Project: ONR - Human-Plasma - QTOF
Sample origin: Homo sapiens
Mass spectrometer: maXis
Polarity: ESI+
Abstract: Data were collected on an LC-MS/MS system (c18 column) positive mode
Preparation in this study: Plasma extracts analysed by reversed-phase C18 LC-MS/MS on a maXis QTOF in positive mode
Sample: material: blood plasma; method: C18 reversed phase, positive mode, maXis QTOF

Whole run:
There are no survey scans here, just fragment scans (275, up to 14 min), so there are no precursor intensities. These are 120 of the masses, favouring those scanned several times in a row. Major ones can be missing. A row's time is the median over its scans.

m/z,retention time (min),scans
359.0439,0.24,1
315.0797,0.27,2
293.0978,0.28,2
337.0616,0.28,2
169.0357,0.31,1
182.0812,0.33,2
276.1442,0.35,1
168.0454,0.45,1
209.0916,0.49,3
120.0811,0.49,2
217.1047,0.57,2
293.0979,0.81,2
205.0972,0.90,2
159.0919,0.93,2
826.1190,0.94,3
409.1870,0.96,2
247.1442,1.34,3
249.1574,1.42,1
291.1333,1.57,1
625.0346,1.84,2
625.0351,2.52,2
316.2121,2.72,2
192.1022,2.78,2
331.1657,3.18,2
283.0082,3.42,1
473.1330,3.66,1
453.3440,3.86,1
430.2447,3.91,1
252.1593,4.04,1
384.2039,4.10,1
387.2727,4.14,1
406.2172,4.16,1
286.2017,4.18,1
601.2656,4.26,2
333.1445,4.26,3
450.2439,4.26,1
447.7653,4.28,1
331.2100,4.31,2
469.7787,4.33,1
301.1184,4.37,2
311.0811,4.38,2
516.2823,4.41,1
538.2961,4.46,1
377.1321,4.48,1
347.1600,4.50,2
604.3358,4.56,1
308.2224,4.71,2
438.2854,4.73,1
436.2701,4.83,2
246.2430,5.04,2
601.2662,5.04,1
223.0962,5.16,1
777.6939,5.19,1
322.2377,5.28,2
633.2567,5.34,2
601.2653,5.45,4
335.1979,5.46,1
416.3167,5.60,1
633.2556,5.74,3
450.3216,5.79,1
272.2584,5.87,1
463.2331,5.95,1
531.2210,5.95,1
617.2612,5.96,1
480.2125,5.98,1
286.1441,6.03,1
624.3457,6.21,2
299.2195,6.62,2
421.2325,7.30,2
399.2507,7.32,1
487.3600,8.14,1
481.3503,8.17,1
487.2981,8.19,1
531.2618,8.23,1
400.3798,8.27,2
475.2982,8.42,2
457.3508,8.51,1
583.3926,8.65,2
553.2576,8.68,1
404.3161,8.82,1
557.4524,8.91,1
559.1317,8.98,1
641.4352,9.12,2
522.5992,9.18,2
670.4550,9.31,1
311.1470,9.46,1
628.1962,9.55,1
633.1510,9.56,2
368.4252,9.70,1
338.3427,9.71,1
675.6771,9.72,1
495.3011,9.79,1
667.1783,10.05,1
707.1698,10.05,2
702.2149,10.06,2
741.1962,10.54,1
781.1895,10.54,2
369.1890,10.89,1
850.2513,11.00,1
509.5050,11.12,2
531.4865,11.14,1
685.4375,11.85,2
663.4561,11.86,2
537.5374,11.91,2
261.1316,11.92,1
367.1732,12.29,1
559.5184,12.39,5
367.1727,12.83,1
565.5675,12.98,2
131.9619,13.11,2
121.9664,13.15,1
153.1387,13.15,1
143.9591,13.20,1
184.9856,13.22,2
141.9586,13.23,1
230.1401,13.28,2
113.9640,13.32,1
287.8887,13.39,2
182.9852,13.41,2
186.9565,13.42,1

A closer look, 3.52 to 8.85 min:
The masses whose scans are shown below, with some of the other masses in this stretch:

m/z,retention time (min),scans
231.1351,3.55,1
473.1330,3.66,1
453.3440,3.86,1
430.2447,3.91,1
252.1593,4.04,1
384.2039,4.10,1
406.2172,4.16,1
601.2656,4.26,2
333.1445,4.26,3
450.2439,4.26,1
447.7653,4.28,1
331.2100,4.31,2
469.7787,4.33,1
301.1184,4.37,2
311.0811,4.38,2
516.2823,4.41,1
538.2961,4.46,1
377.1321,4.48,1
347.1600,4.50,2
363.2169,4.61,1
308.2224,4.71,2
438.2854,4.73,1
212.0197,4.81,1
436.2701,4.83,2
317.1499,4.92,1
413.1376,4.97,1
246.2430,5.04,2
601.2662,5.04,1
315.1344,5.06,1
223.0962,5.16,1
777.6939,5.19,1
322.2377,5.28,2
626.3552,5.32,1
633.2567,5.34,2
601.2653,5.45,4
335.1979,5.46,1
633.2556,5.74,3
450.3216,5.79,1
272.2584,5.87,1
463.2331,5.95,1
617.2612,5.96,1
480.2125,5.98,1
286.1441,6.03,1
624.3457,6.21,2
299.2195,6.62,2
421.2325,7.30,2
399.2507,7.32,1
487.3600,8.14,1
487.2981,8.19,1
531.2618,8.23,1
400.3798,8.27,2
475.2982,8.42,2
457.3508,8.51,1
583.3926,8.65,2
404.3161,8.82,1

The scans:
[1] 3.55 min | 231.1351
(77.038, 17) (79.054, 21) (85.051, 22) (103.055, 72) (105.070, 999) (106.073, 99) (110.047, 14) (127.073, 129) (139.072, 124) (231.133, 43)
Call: Likely formula C11H14N6 ([M+H]+, ion C11H15N6+). Likely class: Benzene and substituted derivatives.
Ranked candidates for C11H14N6 [M+H]+: 2-N-[(2-methylphenyl)methyl]-1,3,5-triazine-2,4,6-triamine, Cc1ccccc1CNc1nc(N)nc(N)n1 50% | 2-N-[(4-methylphenyl)methyl]-1,3,5-triazine-2,4,6-triamine, Cc1ccc(CNc2nc(N)nc(N)n2)cc1 4% | none of these 46%

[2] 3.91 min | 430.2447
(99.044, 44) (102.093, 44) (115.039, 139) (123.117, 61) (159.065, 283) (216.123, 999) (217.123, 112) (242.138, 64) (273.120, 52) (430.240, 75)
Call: Assigned ions: 242.138 C12H20NO4+, 217.123 C14H17O2+, 216.123 C10H18NO4+, 159.065 C7H11O4+, 123.117 C9H15+, 115.039 C5H7O3+. Likely COC(=O)CCC(=O)OCCN1C(C)(C)CC(OC(=O)CCC(=O)OC)CC1(C)C (C21H35NO8, [M+H]+). Likely class: Carboxylic acids and derivatives.
Ranked candidates for C21H35NO8 [M+H]+: COC(=O)CCC(=O)OCCN1C(C)(C)CC(OC(=O)CCC(=O)OC)CC1(C)C 78% | none of these 22%

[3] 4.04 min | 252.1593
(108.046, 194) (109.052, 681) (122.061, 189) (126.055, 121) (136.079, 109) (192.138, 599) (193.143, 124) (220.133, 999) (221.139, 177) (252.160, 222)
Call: Likely formula C14H21NO3 ([M+H]+, ion C14H22NO3+). A better scan would help confirm this.

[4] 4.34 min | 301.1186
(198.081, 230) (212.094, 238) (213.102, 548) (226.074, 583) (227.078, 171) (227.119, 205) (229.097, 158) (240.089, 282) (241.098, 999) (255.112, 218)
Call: Fragment formulas: 255.112 C15H15N2O2+, 241.098 C14H13N2O2+, 229.097 C13H13N2O2+, 227.119 C14H15N2O+, 213.102 C13H13N2O+. Likely formula C16H16N2O4 ([M+H]+, ion C16H17N2O4+).

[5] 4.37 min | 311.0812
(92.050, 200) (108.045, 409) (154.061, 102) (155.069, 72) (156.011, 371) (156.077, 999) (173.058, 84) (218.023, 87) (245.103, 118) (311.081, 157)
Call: Assigned product ions: 156.077 C6H10N3O2+, 108.045 C6H6NO+. Likely Sulfadimethoxine, COc1cc(NS(=O)(=O)c2ccc(N)cc2)nc(OC)n1 (C12H14N4O4S, [M+H]+). Likely class: Benzene and substituted derivatives.
Ranked candidates for C12H14N4O4S [M+H]+: Sulfadimethoxine, COc1cc(NS(=O)(=O)c2ccc(N)cc2)nc(OC)n1 79% | sulphamoprine, COc1cc(OC)nc(NS(=O)(=O)c2ccc(N)cc2)n1 9% | Sulfadoxine, COc1ncnc(NS(=O)(=O)c2ccc(N)cc2)c1OC 5% | none of these 7%

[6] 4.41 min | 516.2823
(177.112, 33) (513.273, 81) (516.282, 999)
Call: Tentative composition C22H46NO10S+. A better scan would help confirm this.

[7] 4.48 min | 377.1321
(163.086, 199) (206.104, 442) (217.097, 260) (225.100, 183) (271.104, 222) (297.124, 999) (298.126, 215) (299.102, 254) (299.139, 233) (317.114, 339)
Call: Unassigned.

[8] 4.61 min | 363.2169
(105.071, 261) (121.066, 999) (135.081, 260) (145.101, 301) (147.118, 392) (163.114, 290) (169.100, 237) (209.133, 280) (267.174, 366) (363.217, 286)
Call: Likely Hydrocortisone, CC12CCC(=O)C=C1CCC1C2C(O)CC2(C)C1CCC2(O)C(=O)CO or a close isomer (C21H30O5, [M+H]+). Likely class: Steroids and steroid derivatives. A better scan would help confirm this.
Ranked candidates for C21H30O5 [M+H]+: Hydrocortisone, CC12CCC(=O)C=C1CCC1C2C(O)CC2(C)C1CCC2(O)C(=O)CO 27% | CC12CCC(=O)C=C1CCC1(O)C2CCC2(C)C1CCC2(O)C(=O)CO 10% | CC12CCC(=O)C=C1CCC1C2C(O)CC2(C)C1CCC21OC1(O)CO 6% | CC12CCC(=O)C=C1CCC1C3CCC(O)(C(=O)CO)C3(C)CCC12O 5% | none of these 52%

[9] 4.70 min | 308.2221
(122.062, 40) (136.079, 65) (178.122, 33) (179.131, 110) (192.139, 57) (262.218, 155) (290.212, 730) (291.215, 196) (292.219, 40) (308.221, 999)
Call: Likely formula C18H29NO3 ([M+H]+, ion C18H30NO3+). A better scan would help confirm this.
Ranked candidates for C18H29NO3 [M+H]+: 1-hydroxy-12-(5-hydroxy-6-methylpyridin-2-yl)dodecan-6-one, Cc1nc(CCCCCCC(=O)CCCCCO)ccc1O 5% | 12-(4-hydroxyanilino)dodecanoic acid, O=C(O)CCCCCCCCCCCNc1ccc(O)cc1 3% | O=C(O)CC1(CN2CC3(CCCCC3)CC2=O)CCCCC1 3% | none of these 89%

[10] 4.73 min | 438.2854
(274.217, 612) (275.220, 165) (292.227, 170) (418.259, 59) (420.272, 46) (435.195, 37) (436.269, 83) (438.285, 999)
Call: Peaks explained: 292.227 C18H30NO2+, 274.217 C18H28NO+. Tentative composition C24H40NO6+.

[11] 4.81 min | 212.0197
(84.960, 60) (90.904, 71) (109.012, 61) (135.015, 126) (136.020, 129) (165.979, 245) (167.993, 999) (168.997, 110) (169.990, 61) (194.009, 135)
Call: Tentative composition C9H10NOS2+. The call may need more than this one scan.

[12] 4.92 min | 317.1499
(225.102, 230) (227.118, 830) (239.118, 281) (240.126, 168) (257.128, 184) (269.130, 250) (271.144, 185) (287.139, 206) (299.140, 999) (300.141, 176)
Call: Likely formula C17H20N2O4 ([M+H]+, ion C17H21N2O4+). Likely class: Tetrapyrroles and derivatives.

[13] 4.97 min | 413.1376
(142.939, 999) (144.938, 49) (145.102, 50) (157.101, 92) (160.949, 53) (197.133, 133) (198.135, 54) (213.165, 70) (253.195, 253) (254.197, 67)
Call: Fragments with one fitting formula: 157.101 C12H13+, 145.102 C11H13+.

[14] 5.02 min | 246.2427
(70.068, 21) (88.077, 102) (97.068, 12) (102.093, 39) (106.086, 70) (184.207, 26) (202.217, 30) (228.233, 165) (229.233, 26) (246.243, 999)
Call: The ion is C14H32NO2+. A better scan would help confirm this.

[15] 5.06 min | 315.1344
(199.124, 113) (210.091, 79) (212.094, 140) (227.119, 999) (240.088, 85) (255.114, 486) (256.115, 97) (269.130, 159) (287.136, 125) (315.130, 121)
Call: [M+H]+ of C17H18N2O4; a weak lead is C=CC1=C(C)C(=O)NC1=Cc1[nH]c(C=O)c(CCC(=O)O)c1C or something close to it. Likely class: Tetrapyrroles and derivatives.
Ranked candidates for C17H18N2O4 [M+H]+: C=CC1=C(C)C(=O)NC1=Cc1[nH]c(C=O)c(CCC(=O)O)c1C 41% | C=CC1=C(C)C(=Cc2[nH]c(C=O)c(CCC(=O)O)c2C)NC1=O 23% | none of these 36%

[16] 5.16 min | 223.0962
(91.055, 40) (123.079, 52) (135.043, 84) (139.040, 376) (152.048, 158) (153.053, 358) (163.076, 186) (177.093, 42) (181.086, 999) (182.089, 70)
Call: Tentative composition C12H15O4+. The call may need more than this one scan.

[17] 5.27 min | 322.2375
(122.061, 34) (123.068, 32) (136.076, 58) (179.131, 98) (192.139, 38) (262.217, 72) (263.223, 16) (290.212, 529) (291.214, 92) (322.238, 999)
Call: Peaks explained: 290.212 C18H28NO2+, 262.217 C17H28NO+, 136.076 C8H10NO+. [M+H]+ of C19H31NO3; a weak lead is methyl 12-(5-hydroxy-6-methyl-2-pyridinyl)dodecanoate, COC(=O)CCCCCCCCCCCc1ccc(O)c(C)n1 or something close to it.
Ranked candidates for C19H31NO3 [M+H]+: methyl 12-(5-hydroxy-6-methyl-2-pyridinyl)dodecanoate, COC(=O)CCCCCCCCCCCc1ccc(O)c(C)n1 27% | none of these 73%

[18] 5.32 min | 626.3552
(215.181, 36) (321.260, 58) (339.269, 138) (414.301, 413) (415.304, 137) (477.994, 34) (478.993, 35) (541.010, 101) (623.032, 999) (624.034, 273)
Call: Likely formula C32H51NO11 ([M+H]+, ion C32H52NO11+). Some main peaks are unassigned, so the spectrum may be mixed.

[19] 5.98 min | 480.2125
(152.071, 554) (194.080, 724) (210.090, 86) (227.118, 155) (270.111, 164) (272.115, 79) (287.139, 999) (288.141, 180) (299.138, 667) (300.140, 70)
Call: Likely formula C26H29N3O6 ([M+H]+, ion C26H30N3O6+). Likely class: Tetrapyrroles and derivatives.
Ranked candidates for C26H29N3O6 [M+H]+: C=CC1=C(C)C(=Cc2[nH]c(Cc3[nH]c(C=O)c(C)c3CCC(=O)O)c(CCC(=O)O)c2C)NC1=O 22% | C=CC1=C(C)C(=O)NC1=Cc1[nH]c(Cc2[nH]c(C=O)c(C)c2CCC(=O)O)c(CCC(=O)O)c1C 18% | none of these 60%

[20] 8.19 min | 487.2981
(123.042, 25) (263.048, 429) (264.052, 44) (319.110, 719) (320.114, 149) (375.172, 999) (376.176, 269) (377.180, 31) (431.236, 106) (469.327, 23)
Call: Tentatively CC(C)(C)c1cc2c(c(C(C)(C)C)c1)OP(=O)(O)Oc1c(cc(C(C)(C)C)cc1C(C)(C)C)C2 (C29H43O4P, [M+H]+). Likely class: Organic phosphoric acids and derivatives.
Ranked candidates for C29H43O4P [M+H]+: CC(C)(C)c1cc2c(c(C(C)(C)C)c1)OP(=O)(O)Oc1c(cc(C(C)(C)C)cc1C(C)(C)C)C2 52% | CC(C)(C)c1ccc2c(C(C)(C)C)c1Cc1c(C(C)(C)C)ccc(c1C(C)(C)C)OP(=O)(O)O2 4% | COP1(=O)Oc2c(cc(C(C)(C)C)cc2C(C)(C)C)-c2cc(C(C)(C)C)cc(C(C)(C)C)c2O1 4% | CC(C)(C)c1cc2c(c(C(C)(C)C)c1)Cc1c(cc(C(C)(C)C)cc1C(C)(C)C)OP(=O)(O)O2 4% | none of these 36%

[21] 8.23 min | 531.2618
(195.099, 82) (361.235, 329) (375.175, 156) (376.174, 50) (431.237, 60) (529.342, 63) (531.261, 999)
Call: Appears at about the same time as scan 20, and together they fit one molecule, C29H43O4P, as [M+H]+ there and [M+2Na-H]+ here. Without that clue: C33H34F3N2O+ fits the precursor's mass; [M+H]+ of C33H33F3N2O. Structure not assigned.

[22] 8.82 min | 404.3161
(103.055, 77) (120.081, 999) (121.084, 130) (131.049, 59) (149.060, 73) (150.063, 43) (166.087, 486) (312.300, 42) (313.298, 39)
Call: [M+H]+ of Phe-C16:0 (C25H41NO3); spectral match. CCCCCCCCCCCCCCCC(=O)NC(Cc1ccccc1)C(=O)O Ambiguous: FA 16:0 amide of phenylalanine fits too.

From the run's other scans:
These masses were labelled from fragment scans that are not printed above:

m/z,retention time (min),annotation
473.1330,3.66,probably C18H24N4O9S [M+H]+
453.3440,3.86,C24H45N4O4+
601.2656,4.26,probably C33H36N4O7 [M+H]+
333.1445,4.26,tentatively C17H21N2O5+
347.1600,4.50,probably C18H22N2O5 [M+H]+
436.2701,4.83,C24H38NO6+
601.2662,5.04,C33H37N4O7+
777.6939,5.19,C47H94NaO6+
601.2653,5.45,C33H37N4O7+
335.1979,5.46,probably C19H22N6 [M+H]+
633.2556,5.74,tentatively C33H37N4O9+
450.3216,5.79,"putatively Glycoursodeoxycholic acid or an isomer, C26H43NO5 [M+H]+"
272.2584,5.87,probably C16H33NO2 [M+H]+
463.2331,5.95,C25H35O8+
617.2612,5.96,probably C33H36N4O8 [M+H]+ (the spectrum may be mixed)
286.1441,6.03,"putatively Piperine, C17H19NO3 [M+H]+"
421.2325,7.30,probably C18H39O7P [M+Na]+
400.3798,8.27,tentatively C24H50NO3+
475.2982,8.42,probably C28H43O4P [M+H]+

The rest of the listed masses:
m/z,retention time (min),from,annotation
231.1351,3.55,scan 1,probably C11H14N6 [M+H]+
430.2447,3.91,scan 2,"likely COC(=O)CCC(=O)OCCN1C(C)(C)CC(OC(=O)CCC(=O)OC)CC1(C)C, C21H35NO8 [M+H]+, usually a lab contaminant"
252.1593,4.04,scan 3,probably C14H21NO3 [M+H]+
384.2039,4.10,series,"likely an ethoxylated polymer, one of a series with steps of C2H4O"
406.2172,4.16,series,"likely an ethoxylated polymer, one of a series with steps of C2H4O"
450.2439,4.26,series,"likely an ethoxylated polymer, one of a series with steps of C2H4O"
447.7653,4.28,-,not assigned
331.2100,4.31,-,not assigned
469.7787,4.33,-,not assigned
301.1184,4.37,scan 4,probably C16H16N2O4 [M+H]+
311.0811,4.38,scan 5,"likely Sulfadimethoxine, C12H14N4O4S [M+H]+, often an added standard"
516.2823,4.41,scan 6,"tentatively C22H46NO10S+, in a PEG-type series, so probably a contaminant"
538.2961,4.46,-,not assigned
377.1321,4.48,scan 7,not assigned
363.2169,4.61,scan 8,"likely Hydrocortisone or an isomer, C21H30O5 [M+H]+"
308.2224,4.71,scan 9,probably C18H29NO3 [M+H]+
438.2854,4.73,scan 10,tentatively C24H40NO6+
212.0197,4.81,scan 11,tentatively C9H10NOS2+
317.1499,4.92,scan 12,probably C17H20N2O4 [M+H]+
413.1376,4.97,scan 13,not assigned
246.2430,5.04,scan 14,probably C14H32NO2+
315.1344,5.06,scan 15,"tentatively C=CC1=C(C)C(=O)NC1=Cc1[nH]c(C=O)c(CCC(=O)O)c1C or an isomer, C17H18N2O4 [M+H]+"
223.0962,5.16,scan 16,tentatively C12H15O4+
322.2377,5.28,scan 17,"tentatively methyl 12-(5-hydroxy-6-methyl-2-pyridinyl)dodecanoate or an isomer, C19H31NO3 [M+H]+"
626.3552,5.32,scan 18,probably C32H51NO11 [M+H]+ (the spectrum may be mixed)
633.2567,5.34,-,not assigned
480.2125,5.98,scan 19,probably C26H29N3O6 [M+H]+
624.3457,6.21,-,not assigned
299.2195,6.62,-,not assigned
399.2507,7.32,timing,probably [M+H]+ of the molecule that gives 421.2325 (C18H39O7P)
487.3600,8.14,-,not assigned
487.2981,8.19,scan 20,"tentatively CC(C)(C)c1cc2c(c(C(C)(C)C)c1)OP(=O)(O)Oc1c(cc(C(C)(C)C)cc1C(C)(C)C)C2, C29H43O4P [M+H]+, usually a lab contaminant"
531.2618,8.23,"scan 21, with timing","probably C33H33F3N2O [M+H]+, though it may just be [M+2Na-H]+ of the molecule that gives 487.2981 (C29H43O4P), usually a lab contaminant"
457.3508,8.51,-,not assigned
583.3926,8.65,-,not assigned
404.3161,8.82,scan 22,"putatively Phe-C16:0 or an isomer, C25H41NO3 [M+H]+"

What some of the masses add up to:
- At 7.30 min, 2 masses probably come from one molecule, C18H39O7P: 421.2325 [M+Na]+ and 399.2507 [M+H]+.